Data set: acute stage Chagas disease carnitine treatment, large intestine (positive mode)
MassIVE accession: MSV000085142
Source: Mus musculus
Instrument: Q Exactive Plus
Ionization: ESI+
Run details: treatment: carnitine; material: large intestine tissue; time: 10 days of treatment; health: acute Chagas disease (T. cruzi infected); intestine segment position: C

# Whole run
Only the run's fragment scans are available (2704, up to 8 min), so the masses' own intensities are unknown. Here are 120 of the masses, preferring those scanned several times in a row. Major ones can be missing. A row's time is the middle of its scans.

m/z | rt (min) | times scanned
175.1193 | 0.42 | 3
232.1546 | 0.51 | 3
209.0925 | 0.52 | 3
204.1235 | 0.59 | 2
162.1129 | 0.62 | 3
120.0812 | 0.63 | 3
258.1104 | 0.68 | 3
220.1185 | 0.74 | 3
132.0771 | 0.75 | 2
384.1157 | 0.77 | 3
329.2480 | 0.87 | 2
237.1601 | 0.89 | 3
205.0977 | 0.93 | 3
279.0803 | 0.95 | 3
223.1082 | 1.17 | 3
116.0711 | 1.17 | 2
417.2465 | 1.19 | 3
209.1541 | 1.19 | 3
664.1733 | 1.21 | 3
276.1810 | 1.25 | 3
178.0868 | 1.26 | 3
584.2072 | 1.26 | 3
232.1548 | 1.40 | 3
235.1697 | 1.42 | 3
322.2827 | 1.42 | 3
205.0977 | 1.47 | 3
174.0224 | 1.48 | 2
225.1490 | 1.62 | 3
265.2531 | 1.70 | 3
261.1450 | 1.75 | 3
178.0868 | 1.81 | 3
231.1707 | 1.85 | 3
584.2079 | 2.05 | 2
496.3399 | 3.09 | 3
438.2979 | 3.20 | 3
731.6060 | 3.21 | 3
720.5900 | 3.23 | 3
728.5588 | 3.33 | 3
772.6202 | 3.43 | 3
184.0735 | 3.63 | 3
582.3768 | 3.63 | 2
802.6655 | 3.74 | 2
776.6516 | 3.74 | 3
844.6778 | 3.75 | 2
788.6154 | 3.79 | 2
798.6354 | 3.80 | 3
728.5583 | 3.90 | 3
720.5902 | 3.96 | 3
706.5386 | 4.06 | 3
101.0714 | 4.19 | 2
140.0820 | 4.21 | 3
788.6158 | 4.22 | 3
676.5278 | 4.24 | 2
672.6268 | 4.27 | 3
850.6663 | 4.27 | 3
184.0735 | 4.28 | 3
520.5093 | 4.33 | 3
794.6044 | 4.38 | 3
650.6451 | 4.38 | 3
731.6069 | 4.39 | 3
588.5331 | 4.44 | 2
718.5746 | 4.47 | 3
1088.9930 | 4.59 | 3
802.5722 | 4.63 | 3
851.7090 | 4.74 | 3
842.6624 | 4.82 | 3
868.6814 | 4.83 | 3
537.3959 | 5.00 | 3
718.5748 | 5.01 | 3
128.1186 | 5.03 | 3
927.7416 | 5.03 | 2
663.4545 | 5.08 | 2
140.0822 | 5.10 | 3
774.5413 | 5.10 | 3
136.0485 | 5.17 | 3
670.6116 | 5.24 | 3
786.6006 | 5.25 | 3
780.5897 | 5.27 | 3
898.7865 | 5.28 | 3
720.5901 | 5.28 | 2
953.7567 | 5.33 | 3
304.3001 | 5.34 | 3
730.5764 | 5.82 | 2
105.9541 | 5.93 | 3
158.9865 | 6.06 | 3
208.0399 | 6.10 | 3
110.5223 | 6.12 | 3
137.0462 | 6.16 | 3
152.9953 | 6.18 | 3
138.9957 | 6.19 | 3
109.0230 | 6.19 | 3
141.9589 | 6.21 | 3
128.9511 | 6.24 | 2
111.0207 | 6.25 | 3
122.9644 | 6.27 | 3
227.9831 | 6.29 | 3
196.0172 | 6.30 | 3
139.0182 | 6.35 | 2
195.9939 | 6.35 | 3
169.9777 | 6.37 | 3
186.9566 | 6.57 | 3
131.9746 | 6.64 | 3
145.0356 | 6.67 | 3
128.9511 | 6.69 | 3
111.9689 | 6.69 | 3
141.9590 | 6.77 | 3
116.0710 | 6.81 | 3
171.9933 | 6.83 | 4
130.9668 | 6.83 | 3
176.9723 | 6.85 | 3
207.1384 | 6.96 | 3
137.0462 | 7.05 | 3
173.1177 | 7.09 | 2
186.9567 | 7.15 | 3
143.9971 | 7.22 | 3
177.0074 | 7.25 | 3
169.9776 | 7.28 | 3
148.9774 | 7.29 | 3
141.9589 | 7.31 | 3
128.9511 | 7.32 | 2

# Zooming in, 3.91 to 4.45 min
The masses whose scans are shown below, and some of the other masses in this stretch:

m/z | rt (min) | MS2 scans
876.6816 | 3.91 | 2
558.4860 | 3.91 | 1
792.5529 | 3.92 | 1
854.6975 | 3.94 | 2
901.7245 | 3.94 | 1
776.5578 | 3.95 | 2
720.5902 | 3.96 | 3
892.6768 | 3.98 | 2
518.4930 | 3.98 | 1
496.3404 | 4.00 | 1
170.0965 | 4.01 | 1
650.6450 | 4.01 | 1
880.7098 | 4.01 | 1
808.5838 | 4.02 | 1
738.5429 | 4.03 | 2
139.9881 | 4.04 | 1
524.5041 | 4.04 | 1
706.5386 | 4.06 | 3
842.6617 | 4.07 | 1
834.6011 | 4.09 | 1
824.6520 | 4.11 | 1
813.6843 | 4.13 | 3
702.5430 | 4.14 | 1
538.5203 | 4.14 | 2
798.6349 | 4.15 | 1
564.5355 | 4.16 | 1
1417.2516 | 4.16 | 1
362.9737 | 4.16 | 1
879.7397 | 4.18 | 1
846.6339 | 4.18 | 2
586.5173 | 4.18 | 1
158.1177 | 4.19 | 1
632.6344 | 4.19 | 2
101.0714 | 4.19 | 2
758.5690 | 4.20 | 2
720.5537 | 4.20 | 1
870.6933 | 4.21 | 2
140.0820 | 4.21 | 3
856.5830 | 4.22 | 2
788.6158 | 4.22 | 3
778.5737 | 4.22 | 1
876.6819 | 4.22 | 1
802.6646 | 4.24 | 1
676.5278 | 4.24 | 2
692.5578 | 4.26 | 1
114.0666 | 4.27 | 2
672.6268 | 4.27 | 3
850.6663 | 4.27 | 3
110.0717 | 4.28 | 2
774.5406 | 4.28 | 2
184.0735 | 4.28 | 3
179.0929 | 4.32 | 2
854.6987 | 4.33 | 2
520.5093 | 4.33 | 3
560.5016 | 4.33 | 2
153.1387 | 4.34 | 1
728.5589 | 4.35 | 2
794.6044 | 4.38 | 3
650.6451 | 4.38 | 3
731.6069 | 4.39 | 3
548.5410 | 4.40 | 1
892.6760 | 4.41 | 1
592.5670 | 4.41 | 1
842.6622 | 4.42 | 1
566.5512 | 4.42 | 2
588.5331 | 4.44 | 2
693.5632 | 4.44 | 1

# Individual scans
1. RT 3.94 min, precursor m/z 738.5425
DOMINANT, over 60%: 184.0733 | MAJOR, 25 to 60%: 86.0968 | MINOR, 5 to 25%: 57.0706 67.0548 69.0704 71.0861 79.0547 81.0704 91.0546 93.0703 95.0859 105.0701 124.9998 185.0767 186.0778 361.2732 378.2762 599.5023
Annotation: Probably PC O-34:5, C42H76NO7P, as [M+H]+.
Peak formulas, by exact mass: m/z 57.0706 C4H9+; m/z 67.0548 C5H7+; m/z 69.0704 C5H9+; m/z 71.0861 C5H11+; m/z 79.0547 C6H7+; m/z 81.0704 C6H9+; m/z 86.0968 C5H12N+; m/z 91.0546 C7H7+; m/z 93.0703 C7H9+; m/z 95.0859 C7H11+; m/z 105.0701 C8H9+; m/z 124.9998 C2H6O4P+; m/z 184.0733 C5H15NO4P+; m/z 361.2732 C23H37O3+; m/z 378.2762 C19H41NO4P+; m/z 599.5023 C39H67O4+

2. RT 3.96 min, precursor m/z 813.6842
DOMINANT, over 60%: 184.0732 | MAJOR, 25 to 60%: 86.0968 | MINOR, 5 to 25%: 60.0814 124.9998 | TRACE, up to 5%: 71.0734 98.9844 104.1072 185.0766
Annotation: Fragments are those of a sphingomyelin. Mass fits SM 42:2;O2, C47H93N2O6P, as [M+H]+.
Peak formulas, by exact mass: m/z 60.0814 C3H10N+; m/z 86.0968 C5H12N+; m/z 124.9998 C2H6O4P+; m/z 184.0732 C5H15NO4P+

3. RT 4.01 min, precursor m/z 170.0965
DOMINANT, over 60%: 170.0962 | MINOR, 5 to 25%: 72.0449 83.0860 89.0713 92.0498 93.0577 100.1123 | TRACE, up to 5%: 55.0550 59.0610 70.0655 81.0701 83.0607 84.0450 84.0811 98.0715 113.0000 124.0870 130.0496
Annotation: Composition C12H12N+; not identified further.

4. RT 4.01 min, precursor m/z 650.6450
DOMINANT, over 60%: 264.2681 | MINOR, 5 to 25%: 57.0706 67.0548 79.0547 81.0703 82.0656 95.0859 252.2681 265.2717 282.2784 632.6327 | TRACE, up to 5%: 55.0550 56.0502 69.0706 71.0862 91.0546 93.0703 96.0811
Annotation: The fragments point to ceramide: Cer 18:1;O2/24:0, C42H83NO3, [M+H]+. Double-bond positions are not determined.
Peak formulas, by exact mass: m/z 56.0502 C3H6N+; m/z 57.0706 C4H9+; m/z 67.0548 C5H7+; m/z 69.0706 C5H9+; m/z 79.0547 C6H7+; m/z 81.0703 C6H9+; m/z 82.0656 C5H8N+; m/z 93.0703 C7H9+; m/z 95.0859 C7H11+; m/z 96.0811 C6H10N+; m/z 252.2681 C17H34N+; m/z 264.2681 C18H34N+; m/z 632.6327 C42H82NO2+

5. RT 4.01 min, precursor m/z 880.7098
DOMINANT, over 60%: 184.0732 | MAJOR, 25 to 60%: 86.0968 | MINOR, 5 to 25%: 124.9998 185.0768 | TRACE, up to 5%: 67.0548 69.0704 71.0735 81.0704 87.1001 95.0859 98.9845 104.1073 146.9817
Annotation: A weak lead: PC O-44:5, C52H96NO7P, [M+H]+. What was isolated is the M+2 isotope of that ion.

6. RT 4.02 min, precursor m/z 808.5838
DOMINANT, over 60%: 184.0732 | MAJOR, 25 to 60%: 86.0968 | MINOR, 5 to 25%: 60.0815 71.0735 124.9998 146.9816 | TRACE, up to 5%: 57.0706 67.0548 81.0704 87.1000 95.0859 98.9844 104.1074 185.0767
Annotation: Best ion formula, uncertain: C44H84NNaO8P+.
Peak formulas, by exact mass: m/z 60.0815 C3H10N+; m/z 86.0968 C5H12N+; m/z 146.9816 C2H5NaO4P+

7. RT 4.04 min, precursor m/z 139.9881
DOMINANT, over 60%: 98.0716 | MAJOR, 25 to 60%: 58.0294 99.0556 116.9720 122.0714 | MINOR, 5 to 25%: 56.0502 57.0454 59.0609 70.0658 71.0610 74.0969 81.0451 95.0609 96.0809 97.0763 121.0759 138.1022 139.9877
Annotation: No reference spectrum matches. No formula scored well.

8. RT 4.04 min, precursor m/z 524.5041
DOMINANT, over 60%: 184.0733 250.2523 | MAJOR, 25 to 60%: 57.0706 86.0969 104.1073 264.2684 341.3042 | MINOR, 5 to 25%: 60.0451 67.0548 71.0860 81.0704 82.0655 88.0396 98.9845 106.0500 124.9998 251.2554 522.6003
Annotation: ceramide; Cer 33:1;O2; C33H65NO3; [M+H]+.
Peak formulas, by exact mass: m/z 57.0706 C4H9+; m/z 60.0451 C2H6NO+; m/z 67.0548 C5H7+; m/z 71.0860 C5H11+; m/z 81.0704 C6H9+; m/z 82.0655 C5H8N+; m/z 88.0396 C3H6NO2+; m/z 106.0500 C3H8NO3+; m/z 264.2684 C18H34N+

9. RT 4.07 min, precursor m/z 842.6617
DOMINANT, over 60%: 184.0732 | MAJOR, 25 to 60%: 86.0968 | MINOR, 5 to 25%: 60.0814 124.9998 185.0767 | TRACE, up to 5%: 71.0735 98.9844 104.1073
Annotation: Fragments are those of a phosphatidylcholine. Mass fits PC 40:2, C48H92NO8P, as [M+H]+.
Peak formulas, by exact mass: m/z 60.0814 C3H10N+; m/z 86.0968 C5H12N+; m/z 124.9998 C2H6O4P+; m/z 184.0732 C5H15NO4P+

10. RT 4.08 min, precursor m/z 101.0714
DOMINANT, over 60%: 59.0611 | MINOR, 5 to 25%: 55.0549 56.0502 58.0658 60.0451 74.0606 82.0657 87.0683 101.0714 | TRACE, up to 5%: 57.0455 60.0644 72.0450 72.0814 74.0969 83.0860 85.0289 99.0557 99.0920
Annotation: C4H9N2O+; most likely C4H8N2O as [M+H]+. No structure assigned.
Peak formulas, by exact mass: m/z 56.0502 C3H6N+; m/z 58.0658 C3H8N+; m/z 59.0611 C2H7N2+; m/z 60.0451 C2H6NO+; m/z 74.0606 C3H8NO+; m/z 101.0714 C4H9N2O+ (precursor)

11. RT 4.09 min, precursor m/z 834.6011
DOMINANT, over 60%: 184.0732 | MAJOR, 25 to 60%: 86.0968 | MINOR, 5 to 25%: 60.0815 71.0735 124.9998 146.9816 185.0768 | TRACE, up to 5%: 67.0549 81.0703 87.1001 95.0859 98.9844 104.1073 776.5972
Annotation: Lipid PC 40:6 (C48H84NO8P, [M+H]+); chains and positions are not fixed.
Peak formulas, by exact mass: m/z 60.0815 C3H10N+; m/z 86.0968 C5H12N+; m/z 124.9998 C2H6O4P+; m/z 184.0732 C5H15NO4P+

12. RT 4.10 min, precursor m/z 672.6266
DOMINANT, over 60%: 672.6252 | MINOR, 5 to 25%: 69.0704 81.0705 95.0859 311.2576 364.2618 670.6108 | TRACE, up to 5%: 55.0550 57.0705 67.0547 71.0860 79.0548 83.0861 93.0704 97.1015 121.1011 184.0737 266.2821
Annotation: A weak lead: Cer 42:1;O2, C42H83NO3, [M+Na]+.
Peak formulas, by exact mass: m/z 55.0550 C4H7+; m/z 57.0705 C4H9+; m/z 67.0547 C5H7+; m/z 69.0704 C5H9+; m/z 71.0860 C5H11+; m/z 79.0548 C6H7+; m/z 81.0705 C6H9+; m/z 83.0861 C6H11+; m/z 93.0704 C7H9+; m/z 95.0859 C7H11+; m/z 97.1015 C7H13+; m/z 121.1011 C9H13+; m/z 672.6252 C42H83NNaO3+ (precursor)

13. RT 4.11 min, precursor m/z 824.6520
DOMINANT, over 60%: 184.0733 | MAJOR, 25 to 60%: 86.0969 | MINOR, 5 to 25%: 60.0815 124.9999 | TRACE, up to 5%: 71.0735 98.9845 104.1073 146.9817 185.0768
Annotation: C48H91NO7P+; most likely C48H90NO7P as [M+H]+. No structure assigned.
Peak formulas, by exact mass: m/z 60.0815 C3H10N+; m/z 86.0969 C5H12N+; m/z 124.9999 C2H6O4P+; m/z 184.0733 C5H15NO4P+

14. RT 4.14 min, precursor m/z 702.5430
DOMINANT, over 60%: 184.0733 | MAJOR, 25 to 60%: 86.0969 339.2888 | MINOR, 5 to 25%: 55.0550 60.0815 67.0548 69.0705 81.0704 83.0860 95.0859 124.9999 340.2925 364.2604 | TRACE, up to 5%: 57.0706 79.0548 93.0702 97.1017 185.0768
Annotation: Composition C39H77NO7P+; not identified further.
Peak formulas, by exact mass: m/z 55.0550 C4H7+; m/z 57.0706 C4H9+; m/z 60.0815 C3H10N+; m/z 67.0548 C5H7+; m/z 69.0705 C5H9+; m/z 81.0704 C6H9+; m/z 83.0860 C6H11+; m/z 86.0969 C5H12N+; m/z 93.0702 C7H9+; m/z 95.0859 C7H11+; m/z 124.9999 C2H6O4P+; m/z 184.0733 C5H15NO4P+; m/z 339.2888 C21H39O3+; m/z 364.2604 C18H39NO4P+

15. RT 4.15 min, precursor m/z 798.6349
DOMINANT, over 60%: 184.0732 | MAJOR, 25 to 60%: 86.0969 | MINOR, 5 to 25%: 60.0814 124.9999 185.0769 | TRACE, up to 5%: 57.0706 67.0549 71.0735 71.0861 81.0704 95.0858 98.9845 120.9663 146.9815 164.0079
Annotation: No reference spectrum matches. No formula scored well. Small ions: 86.0969 C5H12N+, 60.0814 C3H10N+.

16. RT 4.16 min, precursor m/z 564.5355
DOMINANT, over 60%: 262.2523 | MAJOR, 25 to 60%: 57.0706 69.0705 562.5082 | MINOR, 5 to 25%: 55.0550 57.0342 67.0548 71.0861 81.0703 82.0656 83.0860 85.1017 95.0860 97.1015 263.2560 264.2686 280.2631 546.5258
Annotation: Composition C36H70NO3+; not identified further.
Peak formulas, by exact mass: m/z 55.0550 C4H7+; m/z 57.0342 C3H5O+; m/z 57.0706 C4H9+; m/z 67.0548 C5H7+; m/z 69.0705 C5H9+; m/z 71.0861 C5H11+; m/z 81.0703 C6H9+; m/z 82.0656 C5H8N+; m/z 83.0860 C6H11+; m/z 85.1017 C6H13+; m/z 95.0860 C7H11+; m/z 97.1015 C7H13+; m/z 264.2686 C18H34N+; m/z 280.2631 C18H34NO+; m/z 546.5258 C36H68NO2+

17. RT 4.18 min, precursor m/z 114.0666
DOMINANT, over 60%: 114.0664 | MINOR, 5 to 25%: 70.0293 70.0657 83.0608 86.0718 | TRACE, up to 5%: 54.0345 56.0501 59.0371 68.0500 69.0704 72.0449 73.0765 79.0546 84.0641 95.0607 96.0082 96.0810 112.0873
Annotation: Composition C4H8N3O+; not identified further.

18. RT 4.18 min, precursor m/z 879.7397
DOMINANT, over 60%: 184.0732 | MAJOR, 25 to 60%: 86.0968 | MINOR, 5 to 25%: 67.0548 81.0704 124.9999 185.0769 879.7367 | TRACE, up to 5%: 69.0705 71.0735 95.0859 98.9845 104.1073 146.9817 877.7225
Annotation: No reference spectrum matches. No formula scored well. Small ions: 86.0968 C5H12N+, 81.0704 C6H9+, 67.0548 C5H7+.

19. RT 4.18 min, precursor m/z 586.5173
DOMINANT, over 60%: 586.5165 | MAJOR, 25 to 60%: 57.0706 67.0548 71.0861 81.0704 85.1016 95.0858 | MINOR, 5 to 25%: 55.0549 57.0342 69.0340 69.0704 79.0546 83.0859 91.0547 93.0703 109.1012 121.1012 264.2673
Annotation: A weak lead: Cer 36:2;O2, C36H69NO3, [M+Na]+.
Peak formulas, by exact mass: m/z 55.0549 C4H7+; m/z 57.0342 C3H5O+; m/z 57.0706 C4H9+; m/z 67.0548 C5H7+; m/z 69.0340 C4H5O+; m/z 69.0704 C5H9+; m/z 71.0861 C5H11+; m/z 79.0546 C6H7+; m/z 81.0704 C6H9+; m/z 83.0859 C6H11+; m/z 85.1016 C6H13+; m/z 91.0547 C7H7+; m/z 93.0703 C7H9+; m/z 95.0858 C7H11+; m/z 109.1012 C8H13+; m/z 121.1012 C9H13+; m/z 264.2673 C16H35NNa+; m/z 586.5165 C36H69NNaO3+ (precursor)

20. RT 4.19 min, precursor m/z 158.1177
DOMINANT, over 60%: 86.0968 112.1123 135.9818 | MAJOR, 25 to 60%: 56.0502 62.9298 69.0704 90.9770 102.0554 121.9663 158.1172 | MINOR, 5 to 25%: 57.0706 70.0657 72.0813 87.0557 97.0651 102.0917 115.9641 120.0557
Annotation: C8H16NO2+; most likely C8H15NO2 as [M+H]+. No structure assigned.
Peak formulas, by exact mass: m/z 56.0502 C3H6N+; m/z 57.0706 C4H9+; m/z 69.0704 C5H9+; m/z 70.0657 C4H8N+; m/z 72.0813 C4H10N+; m/z 86.0968 C5H12N+; m/z 97.0651 C6H9O+; m/z 102.0554 C4H8NO2+; m/z 102.0917 C5H12NO+; m/z 112.1123 C7H14N+; m/z 158.1172 C8H16NO2+ (precursor)

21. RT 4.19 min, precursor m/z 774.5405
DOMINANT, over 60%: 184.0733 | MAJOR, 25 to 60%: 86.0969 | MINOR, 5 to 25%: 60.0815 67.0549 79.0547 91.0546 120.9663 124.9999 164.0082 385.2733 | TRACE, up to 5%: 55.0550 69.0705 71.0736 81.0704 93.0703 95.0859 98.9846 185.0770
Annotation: Best ion formula, uncertain: C45H77NO7P+. This scan alone may not settle the call.
Peak formulas, by exact mass: m/z 60.0815 C3H10N+; m/z 67.0549 C5H7+; m/z 79.0547 C6H7+; m/z 81.0704 C6H9+; m/z 86.0969 C5H12N+; m/z 91.0546 C7H7+; m/z 93.0703 C7H9+; m/z 95.0859 C7H11+; m/z 124.9999 C2H6O4P+; m/z 184.0733 C5H15NO4P+

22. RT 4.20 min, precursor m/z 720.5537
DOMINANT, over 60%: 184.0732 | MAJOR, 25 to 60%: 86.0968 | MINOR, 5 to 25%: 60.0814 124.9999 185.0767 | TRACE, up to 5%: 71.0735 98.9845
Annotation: Fragments are those of a phosphatidylcholine. Mass fits PC 31:0, C39H78NO8P, as [M+H]+.
Peak formulas, by exact mass: m/z 60.0814 C3H10N+; m/z 86.0968 C5H12N+; m/z 124.9999 C2H6O4P+; m/z 184.0732 C5H15NO4P+

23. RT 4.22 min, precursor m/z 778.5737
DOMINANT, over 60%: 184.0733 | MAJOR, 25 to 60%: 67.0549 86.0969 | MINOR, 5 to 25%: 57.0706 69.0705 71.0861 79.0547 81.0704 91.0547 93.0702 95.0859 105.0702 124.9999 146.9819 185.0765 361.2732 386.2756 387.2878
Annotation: Best ion formula, uncertain: C45H81NO7P+. This scan alone may not settle the call.
Peak formulas, by exact mass: m/z 57.0706 C4H9+; m/z 67.0549 C5H7+; m/z 69.0705 C5H9+; m/z 71.0861 C5H11+; m/z 79.0547 C6H7+; m/z 81.0704 C6H9+; m/z 86.0969 C5H12N+; m/z 91.0547 C7H7+; m/z 93.0702 C7H9+; m/z 95.0859 C7H11+; m/z 105.0702 C8H9+; m/z 124.9999 C2H6O4P+; m/z 184.0733 C5H15NO4P+; m/z 361.2732 C23H37O3+

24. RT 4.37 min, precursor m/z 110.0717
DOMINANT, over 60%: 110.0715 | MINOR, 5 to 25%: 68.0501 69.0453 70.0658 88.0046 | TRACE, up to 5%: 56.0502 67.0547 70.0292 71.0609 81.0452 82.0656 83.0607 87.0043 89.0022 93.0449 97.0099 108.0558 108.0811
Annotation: Composition C5H8N3+; not identified further.
Peak formulas, by exact mass: m/z 56.0502 C3H6N+; m/z 68.0501 C4H6N+; m/z 69.0453 C3H5N2+; m/z 70.0658 C4H8N+; m/z 71.0609 C3H7N2+; m/z 81.0452 C4H5N2+; m/z 83.0607 C4H7N2+; m/z 93.0449 C5H5N2+; m/z 110.0715 C5H8N3+ (precursor)

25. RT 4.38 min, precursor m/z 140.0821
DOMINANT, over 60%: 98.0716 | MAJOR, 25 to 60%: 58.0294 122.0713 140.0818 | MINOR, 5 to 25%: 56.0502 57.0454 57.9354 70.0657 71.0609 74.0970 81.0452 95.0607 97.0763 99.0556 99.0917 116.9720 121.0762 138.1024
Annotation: C6H10N3O+; most likely C6H9N3O as [M+H]+. No structure assigned.
Peak formulas, by exact mass: m/z 56.0502 C3H6N+; m/z 57.0454 C2H5N2+; m/z 58.0294 C2H4NO+; m/z 70.0657 C4H8N+; m/z 71.0609 C3H7N2+; m/z 81.0452 C4H5N2+; m/z 95.0607 C5H7N2+; m/z 97.0763 C5H9N2+; m/z 98.0716 C4H8N3+; m/z 99.0556 C4H7N2O+; m/z 122.0713 C6H8N3+; m/z 140.0818 C6H10N3O+ (precursor)

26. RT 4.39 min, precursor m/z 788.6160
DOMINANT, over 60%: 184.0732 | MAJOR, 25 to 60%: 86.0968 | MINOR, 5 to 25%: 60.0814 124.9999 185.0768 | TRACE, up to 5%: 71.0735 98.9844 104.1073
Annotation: phosphatidylcholine; PC 36:1; C44H86NO8P; [M+H]+. Sum composition; the individual chains are not resolved.
Peak formulas, by exact mass: m/z 60.0814 C3H10N+; m/z 86.0968 C5H12N+; m/z 124.9999 C2H6O4P+; m/z 184.0732 C5H15NO4P+

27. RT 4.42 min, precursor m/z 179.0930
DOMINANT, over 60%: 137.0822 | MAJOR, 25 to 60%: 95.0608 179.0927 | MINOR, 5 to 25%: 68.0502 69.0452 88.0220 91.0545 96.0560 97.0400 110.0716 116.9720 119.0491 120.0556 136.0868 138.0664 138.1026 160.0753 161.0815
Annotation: Composition C8H11N4O+; not identified further.
Peak formulas, by exact mass: m/z 68.0502 C4H6N+; m/z 69.0452 C3H5N2+; m/z 95.0608 C5H7N2+; m/z 96.0560 C4H6N3+; m/z 97.0400 C4H5N2O+; m/z 110.0716 C5H8N3+; m/z 120.0556 C6H6N3+; m/z 136.0868 C7H10N3+; m/z 137.0822 C6H9N4+; m/z 138.0664 C6H8N3O+; m/z 179.0927 C8H11N4O+ (precursor)

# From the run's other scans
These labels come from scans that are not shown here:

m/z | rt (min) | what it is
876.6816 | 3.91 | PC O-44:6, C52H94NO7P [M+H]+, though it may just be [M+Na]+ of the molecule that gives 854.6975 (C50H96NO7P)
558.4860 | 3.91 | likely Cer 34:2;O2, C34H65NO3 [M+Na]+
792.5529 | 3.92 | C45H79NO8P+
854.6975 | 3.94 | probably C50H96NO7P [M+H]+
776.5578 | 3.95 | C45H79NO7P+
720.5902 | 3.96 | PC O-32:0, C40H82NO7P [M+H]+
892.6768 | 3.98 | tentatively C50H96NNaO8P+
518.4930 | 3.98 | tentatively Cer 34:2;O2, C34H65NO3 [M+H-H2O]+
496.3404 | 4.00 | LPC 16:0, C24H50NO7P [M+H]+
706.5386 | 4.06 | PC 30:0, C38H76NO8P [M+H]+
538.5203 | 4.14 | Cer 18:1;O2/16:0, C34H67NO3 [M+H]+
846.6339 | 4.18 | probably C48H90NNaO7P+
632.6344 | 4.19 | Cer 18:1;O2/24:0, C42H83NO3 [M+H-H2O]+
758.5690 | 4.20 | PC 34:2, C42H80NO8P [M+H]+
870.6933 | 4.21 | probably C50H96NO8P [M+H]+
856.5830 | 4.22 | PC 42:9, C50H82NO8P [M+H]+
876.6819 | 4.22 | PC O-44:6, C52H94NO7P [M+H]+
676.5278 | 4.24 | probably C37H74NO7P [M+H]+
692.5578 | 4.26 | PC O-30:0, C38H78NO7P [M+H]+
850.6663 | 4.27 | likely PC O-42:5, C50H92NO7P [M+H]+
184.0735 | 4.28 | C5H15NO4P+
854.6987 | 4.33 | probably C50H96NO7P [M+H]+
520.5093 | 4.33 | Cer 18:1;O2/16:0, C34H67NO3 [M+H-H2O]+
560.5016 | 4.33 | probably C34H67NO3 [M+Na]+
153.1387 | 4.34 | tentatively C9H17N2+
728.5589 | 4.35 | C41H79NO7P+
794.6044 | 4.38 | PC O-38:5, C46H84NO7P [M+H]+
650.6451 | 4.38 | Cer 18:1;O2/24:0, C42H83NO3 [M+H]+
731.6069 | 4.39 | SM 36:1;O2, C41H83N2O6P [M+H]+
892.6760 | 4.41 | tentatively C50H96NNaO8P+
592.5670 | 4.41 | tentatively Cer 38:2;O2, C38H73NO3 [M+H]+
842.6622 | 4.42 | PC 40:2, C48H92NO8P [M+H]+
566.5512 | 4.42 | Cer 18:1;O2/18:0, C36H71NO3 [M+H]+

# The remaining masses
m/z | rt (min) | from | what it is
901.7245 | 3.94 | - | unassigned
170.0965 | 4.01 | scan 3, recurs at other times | probably C12H12N+ (perhaps background, or a peak's tail)
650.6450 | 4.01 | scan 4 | Cer 18:1;O2/24:0, C42H83NO3 [M+H]+
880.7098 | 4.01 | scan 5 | perhaps an isotope peak of C52H97NO7P+
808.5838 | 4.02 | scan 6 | tentatively C44H84NNaO8P+
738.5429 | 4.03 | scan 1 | likely PC O-34:5, C42H76NO7P [M+H]+
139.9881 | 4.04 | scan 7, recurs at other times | unassigned (perhaps background, or a peak's tail)
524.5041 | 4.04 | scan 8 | Cer 33:1;O2, C33H65NO3 [M+H]+
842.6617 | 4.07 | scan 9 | PC 40:2, C48H92NO8P [M+H]+
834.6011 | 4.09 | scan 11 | PC 40:6, C48H84NO8P [M+H]+
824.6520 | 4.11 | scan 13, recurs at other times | probably C48H90NO7P [M+H]+ (perhaps background, or a peak's tail)
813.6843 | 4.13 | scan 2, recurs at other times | SM 42:2;O2, C47H93N2O6P [M+H]+ (perhaps background, or a peak's tail)
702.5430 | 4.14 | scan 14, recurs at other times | C39H77NO7P+ (perhaps background, or a peak's tail)
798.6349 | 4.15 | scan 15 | unassigned
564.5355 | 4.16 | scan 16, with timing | probably [M+H]+ of the molecule that gives 586.5173 (tentatively Cer 36:2;O2)
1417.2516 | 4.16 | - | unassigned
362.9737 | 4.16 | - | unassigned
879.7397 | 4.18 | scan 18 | unassigned
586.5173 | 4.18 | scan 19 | tentatively Cer 36:2;O2, C36H69NO3 [M+Na]+
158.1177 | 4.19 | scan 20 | probably C8H15NO2 [M+H]+
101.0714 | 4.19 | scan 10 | probably C4H8N2O [M+H]+
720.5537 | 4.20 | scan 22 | PC 31:0, C39H78NO8P [M+H]+
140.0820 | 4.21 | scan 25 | probably C6H9N3O [M+H]+
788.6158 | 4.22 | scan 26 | PC 36:1, C44H86NO8P [M+H]+
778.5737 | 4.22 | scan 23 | tentatively C45H81NO7P+
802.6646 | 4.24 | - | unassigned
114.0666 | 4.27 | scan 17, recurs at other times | probably C4H8N3O+ (perhaps background, or a peak's tail)
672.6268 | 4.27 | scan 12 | tentatively Cer 42:1;O2, C42H83NO3 [M+Na]+
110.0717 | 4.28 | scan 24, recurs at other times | C5H8N3+ (perhaps background, or a peak's tail)
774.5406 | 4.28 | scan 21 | tentatively C45H77NO7P+
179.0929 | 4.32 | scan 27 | C8H11N4O+
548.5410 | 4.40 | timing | probably [M+H-H2O]+ of the molecule that gives 566.5512 (Cer 18:1;O2/18:0)
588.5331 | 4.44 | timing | probably [M+Na]+ of the molecule that gives 566.5512 (Cer 18:1;O2/18:0)
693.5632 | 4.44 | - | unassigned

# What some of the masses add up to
- At 4.18 min, 2 masses probably come from one molecule, tentatively Cer 36:2;O2 (C36H69NO3): 586.5173 [M+Na]+ and 564.5355 [M+H]+.
- At 4.42 min, 3 masses probably come from one molecule, Cer 18:1;O2/18:0 (C36H71NO3): 566.5512 [M+H]+, 588.5331 [M+Na]+ and 548.5410 [M+H-H2O]+.